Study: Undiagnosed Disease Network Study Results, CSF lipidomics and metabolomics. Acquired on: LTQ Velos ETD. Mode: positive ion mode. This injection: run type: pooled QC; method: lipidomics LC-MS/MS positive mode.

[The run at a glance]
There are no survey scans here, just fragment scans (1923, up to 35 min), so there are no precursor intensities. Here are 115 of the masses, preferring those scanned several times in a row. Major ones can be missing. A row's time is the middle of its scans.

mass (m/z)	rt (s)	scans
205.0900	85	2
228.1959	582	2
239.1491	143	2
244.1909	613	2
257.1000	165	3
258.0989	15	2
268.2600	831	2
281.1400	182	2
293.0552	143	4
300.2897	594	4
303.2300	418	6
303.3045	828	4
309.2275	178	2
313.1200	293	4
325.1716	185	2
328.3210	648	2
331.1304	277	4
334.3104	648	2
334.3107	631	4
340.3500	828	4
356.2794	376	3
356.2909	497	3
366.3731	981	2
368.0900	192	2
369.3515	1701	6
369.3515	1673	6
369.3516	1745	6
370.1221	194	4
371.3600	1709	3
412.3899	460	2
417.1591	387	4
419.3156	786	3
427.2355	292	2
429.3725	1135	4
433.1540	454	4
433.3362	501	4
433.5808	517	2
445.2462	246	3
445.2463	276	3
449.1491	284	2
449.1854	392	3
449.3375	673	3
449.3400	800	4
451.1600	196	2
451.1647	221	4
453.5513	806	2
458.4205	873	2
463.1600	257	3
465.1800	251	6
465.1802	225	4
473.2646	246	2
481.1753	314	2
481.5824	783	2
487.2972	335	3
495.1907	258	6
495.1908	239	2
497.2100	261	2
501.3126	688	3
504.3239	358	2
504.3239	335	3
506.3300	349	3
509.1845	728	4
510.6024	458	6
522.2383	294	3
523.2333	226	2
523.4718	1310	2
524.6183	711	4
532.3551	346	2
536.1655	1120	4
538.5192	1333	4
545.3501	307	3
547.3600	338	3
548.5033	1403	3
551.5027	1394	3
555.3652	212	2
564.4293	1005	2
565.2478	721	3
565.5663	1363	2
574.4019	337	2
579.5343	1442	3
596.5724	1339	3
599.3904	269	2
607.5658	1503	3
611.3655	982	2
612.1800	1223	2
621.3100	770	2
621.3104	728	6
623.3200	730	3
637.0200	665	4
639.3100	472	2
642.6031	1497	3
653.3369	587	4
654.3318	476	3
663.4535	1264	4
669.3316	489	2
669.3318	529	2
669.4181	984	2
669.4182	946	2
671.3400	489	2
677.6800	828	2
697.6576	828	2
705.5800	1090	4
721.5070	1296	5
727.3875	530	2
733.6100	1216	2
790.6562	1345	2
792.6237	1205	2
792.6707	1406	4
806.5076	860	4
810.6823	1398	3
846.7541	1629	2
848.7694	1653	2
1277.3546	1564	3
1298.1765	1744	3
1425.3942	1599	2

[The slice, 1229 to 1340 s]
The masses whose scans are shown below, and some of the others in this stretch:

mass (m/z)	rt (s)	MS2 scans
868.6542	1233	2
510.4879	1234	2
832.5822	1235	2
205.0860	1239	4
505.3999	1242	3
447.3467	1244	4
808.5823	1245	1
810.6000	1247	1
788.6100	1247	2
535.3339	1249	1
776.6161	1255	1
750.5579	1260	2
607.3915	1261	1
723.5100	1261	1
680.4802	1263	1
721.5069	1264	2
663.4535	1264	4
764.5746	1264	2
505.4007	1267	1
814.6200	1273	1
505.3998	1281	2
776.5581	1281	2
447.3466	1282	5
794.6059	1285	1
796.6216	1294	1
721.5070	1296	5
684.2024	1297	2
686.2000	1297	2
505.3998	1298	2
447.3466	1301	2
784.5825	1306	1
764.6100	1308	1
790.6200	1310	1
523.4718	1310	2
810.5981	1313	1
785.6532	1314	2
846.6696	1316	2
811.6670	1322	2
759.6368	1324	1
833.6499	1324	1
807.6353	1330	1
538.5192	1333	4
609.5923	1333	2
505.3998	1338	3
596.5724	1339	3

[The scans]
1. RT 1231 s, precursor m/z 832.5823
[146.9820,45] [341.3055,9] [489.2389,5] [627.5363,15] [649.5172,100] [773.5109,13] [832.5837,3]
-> A weak lead: PC 38:4, C46H84NO8P, [M+Na]+.
Peak formulas, by exact mass:
146.9820: C2H5NaO4P+
341.3055: C21H41O3+
489.2389: C25H39NaO6P+
627.5363: C41H71O4+
773.5109: C43H75NaO8P+ (loss of C3H9N)
832.5837: C46H84NNaO8P+ (precursor)

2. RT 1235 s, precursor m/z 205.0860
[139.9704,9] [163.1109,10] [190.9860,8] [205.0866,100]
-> Best ion formula, uncertain: C12H13O3+.

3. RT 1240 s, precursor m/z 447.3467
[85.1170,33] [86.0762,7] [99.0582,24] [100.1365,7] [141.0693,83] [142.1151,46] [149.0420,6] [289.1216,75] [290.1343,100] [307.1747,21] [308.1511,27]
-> Best ion formula, uncertain: C28H47O4+. Much of the strong signal is not assigned to this ion.

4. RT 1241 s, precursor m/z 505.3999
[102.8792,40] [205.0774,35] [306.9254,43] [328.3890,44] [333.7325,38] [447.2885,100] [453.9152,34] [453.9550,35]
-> Best ion formula, uncertain: C30H53N2O4+. This scan alone may not settle the call. Much of the strong signal is not assigned to this ion.

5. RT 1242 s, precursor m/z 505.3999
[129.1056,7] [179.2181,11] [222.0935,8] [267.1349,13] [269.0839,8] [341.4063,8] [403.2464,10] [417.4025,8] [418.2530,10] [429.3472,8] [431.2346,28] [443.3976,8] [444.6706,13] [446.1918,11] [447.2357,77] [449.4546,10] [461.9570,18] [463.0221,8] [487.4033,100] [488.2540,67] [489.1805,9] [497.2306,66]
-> Best ion formula, uncertain: C30H53N2O4+. This scan alone may not settle the call. Much of the strong signal is not assigned to this ion.

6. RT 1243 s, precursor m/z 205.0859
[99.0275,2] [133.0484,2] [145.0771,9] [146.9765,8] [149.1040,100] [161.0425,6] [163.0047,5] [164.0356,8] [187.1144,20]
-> Best ion formula, uncertain: C12H13O3+. This scan alone may not settle the call. Much of the strong signal is not assigned to this ion.

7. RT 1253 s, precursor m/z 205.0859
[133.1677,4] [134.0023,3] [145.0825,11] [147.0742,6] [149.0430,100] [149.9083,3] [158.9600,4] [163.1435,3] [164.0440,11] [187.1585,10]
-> Best ion formula, uncertain: C12H13O3+. This scan alone may not settle the call. Much of the strong signal is not assigned to this ion.

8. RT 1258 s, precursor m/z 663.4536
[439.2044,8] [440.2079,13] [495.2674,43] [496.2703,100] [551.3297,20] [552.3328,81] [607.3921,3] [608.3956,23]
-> Tentatively Tris(2,4-di-tert-butylphenyl)phosphate, CC(C)(C)c1ccc(OP(=O)(Oc2ccc(C(C)(C)C)cc2C(C)(C)C)Oc2ccc(C(C)(C)C)cc2C(C)(C)C)c(C(C)(C)C)c1 (C42H63O4P, [M+H]+).

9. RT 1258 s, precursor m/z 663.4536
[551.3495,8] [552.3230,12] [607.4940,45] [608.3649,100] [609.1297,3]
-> Best ion formula, uncertain: C42H64O4P+. This scan alone may not settle the call. Much of the strong signal is not assigned to this ion.

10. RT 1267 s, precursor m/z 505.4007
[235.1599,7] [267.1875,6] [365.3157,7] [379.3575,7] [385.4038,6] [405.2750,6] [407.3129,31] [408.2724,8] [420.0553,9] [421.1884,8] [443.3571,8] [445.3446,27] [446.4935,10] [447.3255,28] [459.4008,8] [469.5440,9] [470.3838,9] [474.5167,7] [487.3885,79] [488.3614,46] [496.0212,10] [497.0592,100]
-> Best ion formula, uncertain: C30H53N2O4+. This scan alone may not settle the call.

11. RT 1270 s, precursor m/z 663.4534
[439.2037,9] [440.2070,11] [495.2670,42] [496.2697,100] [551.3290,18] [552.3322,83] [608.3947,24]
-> Tentatively Tris(2,4-di-tert-butylphenyl)phosphate, CC(C)(C)c1ccc(OP(=O)(Oc2ccc(C(C)(C)C)cc2C(C)(C)C)Oc2ccc(C(C)(C)C)cc2C(C)(C)C)c(C(C)(C)C)c1 (C42H63O4P, [M+H]+).

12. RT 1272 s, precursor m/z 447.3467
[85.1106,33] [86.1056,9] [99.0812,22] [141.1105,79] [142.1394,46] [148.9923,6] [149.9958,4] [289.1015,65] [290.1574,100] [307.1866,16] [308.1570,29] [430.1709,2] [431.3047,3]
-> Best ion formula, uncertain: C28H47O4+. Much of the strong signal is not assigned to this ion.

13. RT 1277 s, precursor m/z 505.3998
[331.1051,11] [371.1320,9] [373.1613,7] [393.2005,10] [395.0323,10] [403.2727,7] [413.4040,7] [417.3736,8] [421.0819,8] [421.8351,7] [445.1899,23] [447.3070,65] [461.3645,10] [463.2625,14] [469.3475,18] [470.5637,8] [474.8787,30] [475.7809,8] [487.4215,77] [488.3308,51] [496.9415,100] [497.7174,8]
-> Best ion formula, uncertain: C30H53N2O4+. This scan alone may not settle the call. Much of the strong signal is not assigned to this ion.

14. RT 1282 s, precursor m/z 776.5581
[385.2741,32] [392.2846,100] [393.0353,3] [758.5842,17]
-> The ion is C45H79NO7P+. Likely class: Glycerophospholipids.
Peak formulas, by exact mass:
385.2741: C25H37O3+

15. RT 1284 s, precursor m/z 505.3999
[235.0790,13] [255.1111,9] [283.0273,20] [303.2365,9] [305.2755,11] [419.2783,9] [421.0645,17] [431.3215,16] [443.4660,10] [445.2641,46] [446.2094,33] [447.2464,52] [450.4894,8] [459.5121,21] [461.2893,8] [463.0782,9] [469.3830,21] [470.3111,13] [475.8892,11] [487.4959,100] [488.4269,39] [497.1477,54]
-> Best ion formula, uncertain: C30H53N2O4+. This scan alone may not settle the call.

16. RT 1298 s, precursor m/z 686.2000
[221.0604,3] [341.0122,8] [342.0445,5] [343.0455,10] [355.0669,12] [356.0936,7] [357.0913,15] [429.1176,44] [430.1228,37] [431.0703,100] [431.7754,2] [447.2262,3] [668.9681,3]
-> Likely siloxane background ion. This scan alone may not settle the call.

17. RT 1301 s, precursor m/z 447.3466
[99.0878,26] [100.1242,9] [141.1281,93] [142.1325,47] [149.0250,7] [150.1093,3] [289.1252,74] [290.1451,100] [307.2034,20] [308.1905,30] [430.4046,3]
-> Best ion formula, uncertain: C28H47O4+. Much of the strong signal is not assigned to this ion.

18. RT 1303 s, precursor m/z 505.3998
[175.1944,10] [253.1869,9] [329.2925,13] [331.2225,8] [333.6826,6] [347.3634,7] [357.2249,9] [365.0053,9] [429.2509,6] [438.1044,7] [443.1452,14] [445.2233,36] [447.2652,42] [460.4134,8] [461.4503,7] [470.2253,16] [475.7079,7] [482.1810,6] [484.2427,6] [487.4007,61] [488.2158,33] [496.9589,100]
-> Best ion formula, uncertain: C30H53N2O4+. This scan alone may not settle the call. Much of the strong signal is not assigned to this ion.

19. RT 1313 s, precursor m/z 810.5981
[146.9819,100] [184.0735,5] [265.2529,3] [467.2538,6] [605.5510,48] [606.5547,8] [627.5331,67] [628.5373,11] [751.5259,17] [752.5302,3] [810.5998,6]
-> The ion is C44H86NNaO8P+.
Peak formulas, by exact mass:
146.9819: C2H5NaO4P+
467.2538: C23H41NaO6P+
751.5259: C41H77NaO8P+ (loss of C3H9N)
810.5998: C44H86NNaO8P+ (precursor)

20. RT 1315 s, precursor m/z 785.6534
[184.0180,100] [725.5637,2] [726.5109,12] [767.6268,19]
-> Best ion formula, uncertain: C45H90N2O6P+.

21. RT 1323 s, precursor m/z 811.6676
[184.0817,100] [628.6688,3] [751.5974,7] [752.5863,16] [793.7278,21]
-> Best ion formula, uncertain: C47H92N2O6P+. This scan alone may not settle the call.

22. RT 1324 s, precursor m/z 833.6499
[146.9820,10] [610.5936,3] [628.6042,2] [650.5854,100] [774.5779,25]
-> Likely the lipid SM 42:3;O2 (C47H91N2O6P, [M+Na]+).
Peak formulas, by exact mass:
146.9820: C2H5NaO4P+
774.5779: C44H82NNaO6P+ (loss of C3H9N)

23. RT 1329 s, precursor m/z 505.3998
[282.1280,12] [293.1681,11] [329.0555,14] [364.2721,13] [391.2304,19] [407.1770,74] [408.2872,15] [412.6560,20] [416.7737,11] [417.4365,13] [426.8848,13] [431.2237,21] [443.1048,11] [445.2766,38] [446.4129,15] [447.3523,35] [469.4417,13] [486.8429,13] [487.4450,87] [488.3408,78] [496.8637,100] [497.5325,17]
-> Best ion formula, uncertain: C30H53N2O4+. This scan alone may not settle the call. Much of the strong signal is not assigned to this ion.

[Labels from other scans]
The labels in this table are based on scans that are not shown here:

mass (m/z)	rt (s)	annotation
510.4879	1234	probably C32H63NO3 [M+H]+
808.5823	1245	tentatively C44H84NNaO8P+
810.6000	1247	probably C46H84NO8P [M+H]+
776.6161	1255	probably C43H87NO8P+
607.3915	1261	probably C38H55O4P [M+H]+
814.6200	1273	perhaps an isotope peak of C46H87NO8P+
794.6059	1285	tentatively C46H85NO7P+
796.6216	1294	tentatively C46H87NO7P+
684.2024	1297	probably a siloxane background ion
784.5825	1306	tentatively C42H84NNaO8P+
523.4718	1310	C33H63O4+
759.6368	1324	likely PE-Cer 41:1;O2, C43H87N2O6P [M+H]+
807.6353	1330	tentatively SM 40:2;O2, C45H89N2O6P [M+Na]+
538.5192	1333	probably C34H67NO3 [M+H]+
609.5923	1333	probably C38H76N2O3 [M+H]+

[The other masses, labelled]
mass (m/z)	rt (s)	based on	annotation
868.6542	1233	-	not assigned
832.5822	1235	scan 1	tentatively PC 38:4, C46H84NO8P [M+Na]+
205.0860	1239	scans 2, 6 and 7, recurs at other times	tentatively C12H13O3+ (perhaps background, or a peak's tail)
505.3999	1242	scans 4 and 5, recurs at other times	tentatively C30H53N2O4+ (the spectrum may be mixed) (perhaps background, or a peak's tail)
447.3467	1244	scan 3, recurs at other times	tentatively C28H47O4+ (the spectrum may be mixed) (perhaps background, or a peak's tail)
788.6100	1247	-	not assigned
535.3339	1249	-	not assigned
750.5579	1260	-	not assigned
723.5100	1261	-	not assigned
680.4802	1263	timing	probably [M+NH4]+ of the molecule that gives 663.4535 (tentatively Tris(2,4-di-tert-butylphenyl)phosphate), usually a lab contaminant
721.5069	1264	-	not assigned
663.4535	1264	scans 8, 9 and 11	tentatively Tris(2,4-di-tert-butylphenyl)phosphate, C42H63O4P [M+H]+, usually a lab contaminant
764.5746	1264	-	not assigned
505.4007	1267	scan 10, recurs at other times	tentatively C30H53N2O4+ (perhaps background, or a peak's tail)
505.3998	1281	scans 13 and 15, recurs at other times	tentatively C30H53N2O4+ (the spectrum may be mixed) (perhaps background, or a peak's tail)
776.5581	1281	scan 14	C45H79NO7P+
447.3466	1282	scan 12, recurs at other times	tentatively C28H47O4+ (the spectrum may be mixed) (perhaps background, or a peak's tail)
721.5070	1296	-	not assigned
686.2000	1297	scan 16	probably a siloxane background ion
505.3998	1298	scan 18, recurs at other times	tentatively C30H53N2O4+ (the spectrum may be mixed) (perhaps background, or a peak's tail)
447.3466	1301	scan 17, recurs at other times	tentatively C28H47O4+ (the spectrum may be mixed) (perhaps background, or a peak's tail)
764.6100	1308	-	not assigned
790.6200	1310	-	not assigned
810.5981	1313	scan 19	C44H86NNaO8P+
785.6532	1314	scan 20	tentatively C45H90N2O6P+
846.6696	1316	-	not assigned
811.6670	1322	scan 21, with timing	probably [M+H]+ of the molecule that gives 833.6499 (likely SM 42:3;O2)
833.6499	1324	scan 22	likely SM 42:3;O2, C47H91N2O6P [M+Na]+
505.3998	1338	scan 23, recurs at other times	tentatively C30H53N2O4+ (the spectrum may be mixed) (perhaps background, or a peak's tail)
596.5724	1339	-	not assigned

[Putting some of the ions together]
- At 1264 s, 2 masses probably come from one molecule, tentatively Tris(2,4-di-tert-butylphenyl)phosphate (C42H63O4P), usually a lab contaminant: 663.4535 [M+H]+ and 680.4802 [M+NH4]+.
- At 1324 s, 2 masses probably come from one molecule, likely SM 42:3;O2 (C47H91N2O6P): 833.6499 [M+Na]+ and 811.6670 [M+H]+.